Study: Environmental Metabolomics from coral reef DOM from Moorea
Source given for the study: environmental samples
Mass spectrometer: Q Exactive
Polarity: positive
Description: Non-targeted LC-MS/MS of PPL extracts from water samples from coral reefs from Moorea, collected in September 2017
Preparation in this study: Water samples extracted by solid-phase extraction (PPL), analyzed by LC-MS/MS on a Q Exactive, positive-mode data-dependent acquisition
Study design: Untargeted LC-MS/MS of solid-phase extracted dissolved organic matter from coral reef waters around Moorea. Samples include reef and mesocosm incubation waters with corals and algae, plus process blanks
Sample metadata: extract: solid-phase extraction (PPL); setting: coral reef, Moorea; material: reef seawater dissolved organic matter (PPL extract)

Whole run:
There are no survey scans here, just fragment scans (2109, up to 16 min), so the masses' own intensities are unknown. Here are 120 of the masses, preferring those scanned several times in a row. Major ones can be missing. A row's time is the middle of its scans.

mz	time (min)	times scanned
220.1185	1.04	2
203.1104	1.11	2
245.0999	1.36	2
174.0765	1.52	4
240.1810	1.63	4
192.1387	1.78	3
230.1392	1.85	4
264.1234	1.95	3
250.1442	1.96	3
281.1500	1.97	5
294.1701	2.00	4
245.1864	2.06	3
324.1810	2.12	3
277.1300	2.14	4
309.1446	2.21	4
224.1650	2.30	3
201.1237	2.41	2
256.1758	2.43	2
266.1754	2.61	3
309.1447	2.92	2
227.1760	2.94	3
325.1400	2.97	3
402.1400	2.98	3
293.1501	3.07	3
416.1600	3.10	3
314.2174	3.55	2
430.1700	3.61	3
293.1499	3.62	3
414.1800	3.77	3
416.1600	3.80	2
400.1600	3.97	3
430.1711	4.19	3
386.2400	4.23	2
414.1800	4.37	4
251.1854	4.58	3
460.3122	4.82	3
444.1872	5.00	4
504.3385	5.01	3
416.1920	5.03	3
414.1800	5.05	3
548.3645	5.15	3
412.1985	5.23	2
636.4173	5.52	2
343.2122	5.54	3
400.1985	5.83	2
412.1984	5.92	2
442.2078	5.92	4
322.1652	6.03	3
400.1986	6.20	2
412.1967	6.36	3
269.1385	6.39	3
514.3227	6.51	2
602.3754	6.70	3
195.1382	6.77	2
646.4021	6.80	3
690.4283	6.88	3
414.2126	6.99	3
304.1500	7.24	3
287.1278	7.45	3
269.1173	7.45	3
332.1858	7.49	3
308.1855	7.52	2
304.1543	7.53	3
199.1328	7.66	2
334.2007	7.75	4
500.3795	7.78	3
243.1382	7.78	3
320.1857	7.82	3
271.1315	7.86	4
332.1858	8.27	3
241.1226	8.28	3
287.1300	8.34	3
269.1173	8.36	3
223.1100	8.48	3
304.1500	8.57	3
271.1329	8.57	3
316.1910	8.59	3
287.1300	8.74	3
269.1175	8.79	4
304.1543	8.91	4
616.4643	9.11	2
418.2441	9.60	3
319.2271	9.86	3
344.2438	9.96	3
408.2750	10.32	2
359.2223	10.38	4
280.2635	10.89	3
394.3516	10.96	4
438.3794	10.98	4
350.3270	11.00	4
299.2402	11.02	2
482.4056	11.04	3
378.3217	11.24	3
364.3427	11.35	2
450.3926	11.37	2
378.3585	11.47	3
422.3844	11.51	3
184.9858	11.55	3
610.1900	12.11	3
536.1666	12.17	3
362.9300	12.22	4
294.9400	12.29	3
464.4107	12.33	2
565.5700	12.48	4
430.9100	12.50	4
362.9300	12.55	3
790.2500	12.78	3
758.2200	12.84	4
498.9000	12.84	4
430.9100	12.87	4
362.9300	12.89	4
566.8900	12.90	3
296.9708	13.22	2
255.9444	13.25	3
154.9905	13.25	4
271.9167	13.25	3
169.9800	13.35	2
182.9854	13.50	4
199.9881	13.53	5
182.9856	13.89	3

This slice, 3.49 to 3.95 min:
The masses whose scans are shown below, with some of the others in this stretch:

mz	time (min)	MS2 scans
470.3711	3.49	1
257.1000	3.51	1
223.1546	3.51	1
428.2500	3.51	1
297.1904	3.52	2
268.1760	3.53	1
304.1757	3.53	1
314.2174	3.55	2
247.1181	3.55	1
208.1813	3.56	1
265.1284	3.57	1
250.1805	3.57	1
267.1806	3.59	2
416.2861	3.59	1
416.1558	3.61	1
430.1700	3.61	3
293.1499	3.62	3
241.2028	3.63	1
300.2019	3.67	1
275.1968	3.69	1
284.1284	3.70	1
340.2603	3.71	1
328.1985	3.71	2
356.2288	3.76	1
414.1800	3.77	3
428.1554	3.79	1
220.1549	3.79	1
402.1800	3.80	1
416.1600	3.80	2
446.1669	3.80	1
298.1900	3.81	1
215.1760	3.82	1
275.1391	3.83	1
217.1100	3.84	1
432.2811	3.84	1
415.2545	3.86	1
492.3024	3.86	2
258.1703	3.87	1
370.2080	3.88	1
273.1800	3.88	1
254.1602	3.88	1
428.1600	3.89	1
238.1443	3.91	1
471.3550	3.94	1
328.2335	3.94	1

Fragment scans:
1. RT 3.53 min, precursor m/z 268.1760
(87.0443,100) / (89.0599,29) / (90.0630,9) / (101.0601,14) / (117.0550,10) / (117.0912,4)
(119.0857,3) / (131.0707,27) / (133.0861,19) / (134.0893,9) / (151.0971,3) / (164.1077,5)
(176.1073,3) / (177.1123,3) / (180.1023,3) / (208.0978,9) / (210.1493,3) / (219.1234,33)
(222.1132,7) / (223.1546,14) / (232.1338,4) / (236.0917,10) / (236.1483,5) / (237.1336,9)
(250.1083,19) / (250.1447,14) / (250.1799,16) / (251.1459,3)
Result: Assigned product ions: 223.1546 C10H23O5+, 219.1234 C10H19O5+, 133.0861 C6H13O3+, 131.0707 C6H11O3+, 89.0599 C4H9O2+, 87.0443 C4H7O2+. Ion C11H26NO6+, likely [M+NH4]+ of C11H22O6; structure open.
Structure candidates for C11H22O6 [M+NH4]+, most likely first:
  methyl 3-[2-[2-(2-methoxyethoxy)ethoxy]ethoxy]propanoate, COCCOCCOCCOCCC(=O)OC 12%
  other 88%

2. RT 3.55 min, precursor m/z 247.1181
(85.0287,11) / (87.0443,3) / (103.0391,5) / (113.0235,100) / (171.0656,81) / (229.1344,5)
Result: The ion is C11H19O6+.

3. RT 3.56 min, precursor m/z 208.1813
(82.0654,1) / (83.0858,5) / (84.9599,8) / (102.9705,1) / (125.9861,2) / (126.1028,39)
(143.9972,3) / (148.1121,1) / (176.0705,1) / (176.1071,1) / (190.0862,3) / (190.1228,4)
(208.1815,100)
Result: Fragment formulas: 126.1028 C6H12N3+, 83.0858 C6H11+. Tentative composition C12H22N3+.

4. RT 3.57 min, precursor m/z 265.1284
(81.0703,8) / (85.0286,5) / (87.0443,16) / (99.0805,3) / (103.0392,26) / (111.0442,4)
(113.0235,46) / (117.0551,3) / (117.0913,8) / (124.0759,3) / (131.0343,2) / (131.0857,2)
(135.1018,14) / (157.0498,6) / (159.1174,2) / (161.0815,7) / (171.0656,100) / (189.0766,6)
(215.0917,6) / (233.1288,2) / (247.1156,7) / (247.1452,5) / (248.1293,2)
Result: Peaks explained: 171.0656 C8H11O4+, 113.0235 C5H5O3+, 103.0392 C4H7O3+. Ion C11H21O7+, likely [M+H]+ of C11H20O7; structure open.

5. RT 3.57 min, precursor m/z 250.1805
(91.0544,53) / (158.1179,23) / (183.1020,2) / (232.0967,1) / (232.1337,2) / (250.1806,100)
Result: Ion C15H24NO2+, likely [M]+ of C15H24NO2; structure open.
Structure candidates, most likely first:
  C[N+](C)(CCCCCC(=O)O)Cc1ccccc1 as [M]+ (in silico) 21%
  8-(benzylamino)octanoic acid, O=C(O)CCCCCCCNCc1ccccc1 as [M+H]+ 3%
  other 76%

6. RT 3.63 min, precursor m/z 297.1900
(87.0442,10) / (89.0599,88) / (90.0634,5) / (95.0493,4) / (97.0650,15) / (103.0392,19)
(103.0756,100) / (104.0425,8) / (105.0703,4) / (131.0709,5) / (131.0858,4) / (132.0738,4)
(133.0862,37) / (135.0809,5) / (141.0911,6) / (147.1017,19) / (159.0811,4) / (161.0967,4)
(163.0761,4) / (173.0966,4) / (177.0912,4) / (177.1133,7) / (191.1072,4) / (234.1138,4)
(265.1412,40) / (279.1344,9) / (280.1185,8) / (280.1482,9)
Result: Fragment formulas: 103.0756 C5H11O2+, 89.0599 C4H9O2+. Ion C13H29O7+, likely [M+H]+ of C13H28O7; structure open.
Structure candidates for C13H28O7 [M+H]+, most likely first:
  hexaethylene glycol monomethyl ether, COCCOCCOCCOCCOCCOCCO 46%
  other 54%

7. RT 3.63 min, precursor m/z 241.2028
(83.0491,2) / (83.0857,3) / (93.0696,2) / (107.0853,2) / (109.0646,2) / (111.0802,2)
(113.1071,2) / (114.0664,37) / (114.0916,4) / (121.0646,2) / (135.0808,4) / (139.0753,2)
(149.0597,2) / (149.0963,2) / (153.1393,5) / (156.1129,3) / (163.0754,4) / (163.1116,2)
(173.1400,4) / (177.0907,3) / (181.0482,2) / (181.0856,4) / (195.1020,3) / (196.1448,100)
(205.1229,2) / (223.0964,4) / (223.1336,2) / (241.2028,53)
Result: Candidate ion formulas, none certain: C12H25N4O+, score 0.38. Neutral losses: C2H7N to 196.1448. By mass alone: 114.0664 C4H8N3O+.

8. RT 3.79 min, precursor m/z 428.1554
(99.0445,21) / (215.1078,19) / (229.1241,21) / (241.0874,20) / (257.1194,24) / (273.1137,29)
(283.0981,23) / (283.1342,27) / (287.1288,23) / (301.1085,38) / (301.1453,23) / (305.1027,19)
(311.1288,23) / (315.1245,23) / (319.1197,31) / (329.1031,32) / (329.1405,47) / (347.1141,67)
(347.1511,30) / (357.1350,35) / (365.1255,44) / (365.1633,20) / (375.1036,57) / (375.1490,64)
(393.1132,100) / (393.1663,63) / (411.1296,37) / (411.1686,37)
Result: Tentative composition C19H26NO10+. Another ion of the same compound would help confirm this.

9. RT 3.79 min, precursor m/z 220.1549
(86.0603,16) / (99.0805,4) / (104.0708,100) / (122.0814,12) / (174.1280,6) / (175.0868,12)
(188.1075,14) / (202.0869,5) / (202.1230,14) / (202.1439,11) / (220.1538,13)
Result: Ion C10H22NO4+, likely [M+H]+ of C10H21NO4; structure open.
Structure candidates for C10H21NO4 [M+H]+, most likely first:
  N-[1,3-dihydroxy-2-(hydroxymethyl)propan-2-yl]hexanamide, CCCCCC(=O)NC(CO)(CO)CO 10%
  [bis(2-hydroxyethyl)amino] hexanoate, CCCCCC(=O)ON(CCO)CCO 4%
  other 86%

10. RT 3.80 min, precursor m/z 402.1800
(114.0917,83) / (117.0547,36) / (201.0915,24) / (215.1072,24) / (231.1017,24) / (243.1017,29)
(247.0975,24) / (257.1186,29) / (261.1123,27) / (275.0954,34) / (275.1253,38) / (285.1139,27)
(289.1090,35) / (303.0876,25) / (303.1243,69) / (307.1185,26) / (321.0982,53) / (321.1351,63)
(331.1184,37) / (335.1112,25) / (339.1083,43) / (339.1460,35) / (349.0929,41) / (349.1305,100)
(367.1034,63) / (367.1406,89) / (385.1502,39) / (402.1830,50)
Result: Likely metal adduct ion.

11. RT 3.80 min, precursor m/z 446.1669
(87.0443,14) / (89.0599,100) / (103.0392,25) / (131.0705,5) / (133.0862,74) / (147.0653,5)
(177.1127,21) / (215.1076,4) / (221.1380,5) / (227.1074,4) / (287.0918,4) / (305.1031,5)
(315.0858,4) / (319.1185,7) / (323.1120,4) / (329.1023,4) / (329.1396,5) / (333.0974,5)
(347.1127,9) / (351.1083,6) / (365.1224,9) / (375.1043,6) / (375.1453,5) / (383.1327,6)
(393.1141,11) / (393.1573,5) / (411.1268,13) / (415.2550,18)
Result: Ion C19H28NO11+, likely [M+NH4]+ of C19H24O11; structure open.

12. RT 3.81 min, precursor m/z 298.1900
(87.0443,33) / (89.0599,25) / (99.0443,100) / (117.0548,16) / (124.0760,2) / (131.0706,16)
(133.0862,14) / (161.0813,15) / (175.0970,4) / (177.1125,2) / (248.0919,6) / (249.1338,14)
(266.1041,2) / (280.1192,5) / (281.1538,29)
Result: By mass alone: 133.0862 C6H13O3+, 89.0599 C4H9O2+, 87.0443 C4H7O2+.

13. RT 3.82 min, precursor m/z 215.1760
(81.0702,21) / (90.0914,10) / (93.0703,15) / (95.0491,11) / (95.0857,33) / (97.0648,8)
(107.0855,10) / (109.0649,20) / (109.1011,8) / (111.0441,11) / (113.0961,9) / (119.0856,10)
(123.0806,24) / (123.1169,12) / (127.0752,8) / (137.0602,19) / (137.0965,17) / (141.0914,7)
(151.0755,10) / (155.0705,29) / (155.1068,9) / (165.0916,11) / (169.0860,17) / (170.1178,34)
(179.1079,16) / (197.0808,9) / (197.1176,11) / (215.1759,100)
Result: Neutral losses: C2H7N to 170.1178. By mass alone: 170.1178 C9H16NO2+, 123.1169 C9H15+, 95.0857 C7H11+, 93.0703 C7H9+, 81.0702 C6H9+.

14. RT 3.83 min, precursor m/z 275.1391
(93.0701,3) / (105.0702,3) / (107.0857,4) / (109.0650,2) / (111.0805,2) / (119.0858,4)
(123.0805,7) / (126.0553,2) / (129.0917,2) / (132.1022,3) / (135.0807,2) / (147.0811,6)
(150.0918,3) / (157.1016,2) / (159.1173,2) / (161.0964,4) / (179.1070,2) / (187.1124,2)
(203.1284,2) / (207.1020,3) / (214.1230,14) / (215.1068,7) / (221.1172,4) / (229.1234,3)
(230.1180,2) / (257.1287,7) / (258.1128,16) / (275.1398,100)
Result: The ion is C15H19N2O3+. This scan alone may not settle the call.

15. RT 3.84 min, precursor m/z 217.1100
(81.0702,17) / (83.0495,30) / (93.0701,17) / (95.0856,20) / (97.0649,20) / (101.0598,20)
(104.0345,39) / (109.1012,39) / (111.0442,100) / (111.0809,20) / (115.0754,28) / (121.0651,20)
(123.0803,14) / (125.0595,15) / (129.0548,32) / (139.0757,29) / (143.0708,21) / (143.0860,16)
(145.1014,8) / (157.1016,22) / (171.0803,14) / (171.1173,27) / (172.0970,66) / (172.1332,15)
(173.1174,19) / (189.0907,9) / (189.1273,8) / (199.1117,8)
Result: By mass alone: 171.1173 C13H15+, 157.1016 C12H13+, 111.0809 C7H11O+, 109.1012 C8H13+, 83.0495 C5H7O+.

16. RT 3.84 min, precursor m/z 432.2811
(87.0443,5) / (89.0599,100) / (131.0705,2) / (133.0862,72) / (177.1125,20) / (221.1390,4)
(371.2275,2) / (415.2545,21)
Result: Fragment formulas: 415.2545 C18H39O10+, 177.1125 C8H17O4+, 133.0862 C6H13O3+, 89.0599 C4H9O2+. [M+NH4]+ of C18H38O10, probably Nonaethylene glycol, OCCOCCOCCOCCOCCOCCOCCOCCOCCO.
Structure candidates for C18H38O10 [M+NH4]+, most likely first:
  Nonaethylene glycol, OCCOCCOCCOCCOCCOCCOCCOCCOCCO 88%
  other 12%

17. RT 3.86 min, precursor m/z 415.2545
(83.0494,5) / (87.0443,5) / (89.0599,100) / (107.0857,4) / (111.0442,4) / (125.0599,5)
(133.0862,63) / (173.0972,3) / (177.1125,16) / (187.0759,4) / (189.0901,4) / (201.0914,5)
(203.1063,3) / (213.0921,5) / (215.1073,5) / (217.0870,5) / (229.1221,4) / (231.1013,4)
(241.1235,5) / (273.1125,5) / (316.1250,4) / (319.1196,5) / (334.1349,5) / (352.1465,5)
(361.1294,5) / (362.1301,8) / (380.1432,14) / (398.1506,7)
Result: Elutes with scan 16, and together they fit one molecule, C18H38O10, as [M+NH4]+ there and [M+H]+ here. Fragments: 215.1073 C14H15O2+, 177.1125 C8H17O4+, 133.0862 C6H13O3+, 89.0599 C4H9O2+, 87.0443 C4H7O2+, 83.0494 C5H7O+. [M+H]+ of C18H38O10, probably Nonaethylene glycol, OCCOCCOCCOCCOCCOCCOCCOCCOCCO.
Structure candidates for C18H38O10 [M+H]+, most likely first:
  Nonaethylene glycol, OCCOCCOCCOCCOCCOCCOCCOCCOCCO 83%
  other 17%

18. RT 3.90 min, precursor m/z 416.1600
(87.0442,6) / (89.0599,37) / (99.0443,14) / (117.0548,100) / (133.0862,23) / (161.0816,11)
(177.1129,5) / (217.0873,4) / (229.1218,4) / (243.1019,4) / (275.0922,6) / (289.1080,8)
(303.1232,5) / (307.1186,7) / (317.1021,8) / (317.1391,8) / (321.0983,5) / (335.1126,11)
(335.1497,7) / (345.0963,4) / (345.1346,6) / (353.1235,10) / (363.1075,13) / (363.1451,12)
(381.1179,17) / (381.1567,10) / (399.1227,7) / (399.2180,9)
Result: By mass alone: 133.0862 C6H13O3+, 117.0548 C5H9O3+, 99.0443 C5H7O2+, 89.0599 C4H9O2+, 87.0442 C4H7O2+.

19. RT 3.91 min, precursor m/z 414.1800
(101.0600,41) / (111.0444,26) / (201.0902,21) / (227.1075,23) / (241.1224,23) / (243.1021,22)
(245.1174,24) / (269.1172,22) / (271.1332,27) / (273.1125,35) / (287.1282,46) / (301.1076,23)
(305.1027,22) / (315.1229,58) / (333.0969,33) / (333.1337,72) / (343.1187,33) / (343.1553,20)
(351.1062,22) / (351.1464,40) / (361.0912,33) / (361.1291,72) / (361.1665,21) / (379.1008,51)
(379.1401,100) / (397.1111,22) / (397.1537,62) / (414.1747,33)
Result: Likely metal adduct ion.

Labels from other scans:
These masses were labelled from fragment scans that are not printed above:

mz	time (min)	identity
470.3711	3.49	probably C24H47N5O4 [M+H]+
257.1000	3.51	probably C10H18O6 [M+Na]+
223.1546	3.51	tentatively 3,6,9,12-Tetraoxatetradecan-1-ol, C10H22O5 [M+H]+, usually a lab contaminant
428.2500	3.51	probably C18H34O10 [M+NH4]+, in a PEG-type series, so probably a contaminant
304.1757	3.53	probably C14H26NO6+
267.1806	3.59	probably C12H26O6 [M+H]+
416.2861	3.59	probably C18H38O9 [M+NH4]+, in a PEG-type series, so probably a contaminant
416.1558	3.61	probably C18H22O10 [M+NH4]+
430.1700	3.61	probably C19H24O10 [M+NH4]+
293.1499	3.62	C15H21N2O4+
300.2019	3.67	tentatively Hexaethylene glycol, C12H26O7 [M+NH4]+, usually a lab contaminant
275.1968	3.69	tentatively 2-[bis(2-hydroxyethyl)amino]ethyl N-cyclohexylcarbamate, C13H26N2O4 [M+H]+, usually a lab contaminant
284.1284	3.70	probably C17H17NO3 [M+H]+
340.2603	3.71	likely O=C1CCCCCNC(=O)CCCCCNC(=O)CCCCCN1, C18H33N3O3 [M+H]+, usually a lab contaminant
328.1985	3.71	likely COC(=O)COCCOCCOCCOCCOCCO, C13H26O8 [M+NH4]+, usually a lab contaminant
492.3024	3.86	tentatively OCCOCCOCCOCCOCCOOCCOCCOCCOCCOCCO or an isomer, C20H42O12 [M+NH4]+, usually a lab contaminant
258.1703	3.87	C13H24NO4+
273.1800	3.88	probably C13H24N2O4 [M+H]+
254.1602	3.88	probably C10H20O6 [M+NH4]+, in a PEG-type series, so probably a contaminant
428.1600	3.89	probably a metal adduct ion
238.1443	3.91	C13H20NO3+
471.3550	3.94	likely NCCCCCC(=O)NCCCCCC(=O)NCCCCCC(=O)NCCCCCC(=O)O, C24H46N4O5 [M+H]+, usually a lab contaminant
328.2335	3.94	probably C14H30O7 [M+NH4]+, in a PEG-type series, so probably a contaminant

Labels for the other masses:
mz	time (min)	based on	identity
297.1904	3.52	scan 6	probably C13H28O7 [M+H]+
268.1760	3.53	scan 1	probably C11H22O6 [M+NH4]+
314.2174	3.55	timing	probably [M+NH4]+ of the molecule that gives 297.1904 (C13H28O7)
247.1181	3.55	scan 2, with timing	probably [M+H-H2O]+ of the molecule that gives 265.1284 (C11H20O7)
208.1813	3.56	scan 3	tentatively C12H22N3+
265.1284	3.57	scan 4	probably C11H20O7 [M+H]+
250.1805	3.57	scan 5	probably C15H24NO2 [M]+
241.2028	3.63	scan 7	not assigned
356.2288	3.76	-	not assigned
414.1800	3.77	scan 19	probably a metal adduct ion
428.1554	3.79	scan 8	tentatively C19H26NO10+
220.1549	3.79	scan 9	probably C10H21NO4 [M+H]+
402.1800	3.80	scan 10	probably a metal adduct ion
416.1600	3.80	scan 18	not assigned
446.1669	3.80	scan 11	probably C19H24O11 [M+NH4]+
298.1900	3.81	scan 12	not assigned
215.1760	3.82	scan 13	not assigned
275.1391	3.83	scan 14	probably C15H19N2O3+
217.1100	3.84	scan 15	not assigned
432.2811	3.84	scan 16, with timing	probably [M+NH4]+ of the molecule that gives 415.2545 (likely Nonaethylene glycol), usually a lab contaminant
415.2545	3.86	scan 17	likely Nonaethylene glycol, C18H38O10 [M+H]+, usually a lab contaminant
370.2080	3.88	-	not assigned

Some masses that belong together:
- At 3.52 min, 2 masses probably come from one molecule, C13H28O7: 297.1904 [M+H]+ and 314.2174 [M+NH4]+.
- At 3.57 min, 2 masses probably come from one molecule, C11H20O7: 265.1284 [M+H]+ and 247.1181 [M+H-H2O]+.
- At 3.86 min, 2 masses probably come from one molecule, likely Nonaethylene glycol (C18H38O10), usually a lab contaminant: 415.2545 [M+H]+ and 432.2811 [M+NH4]+.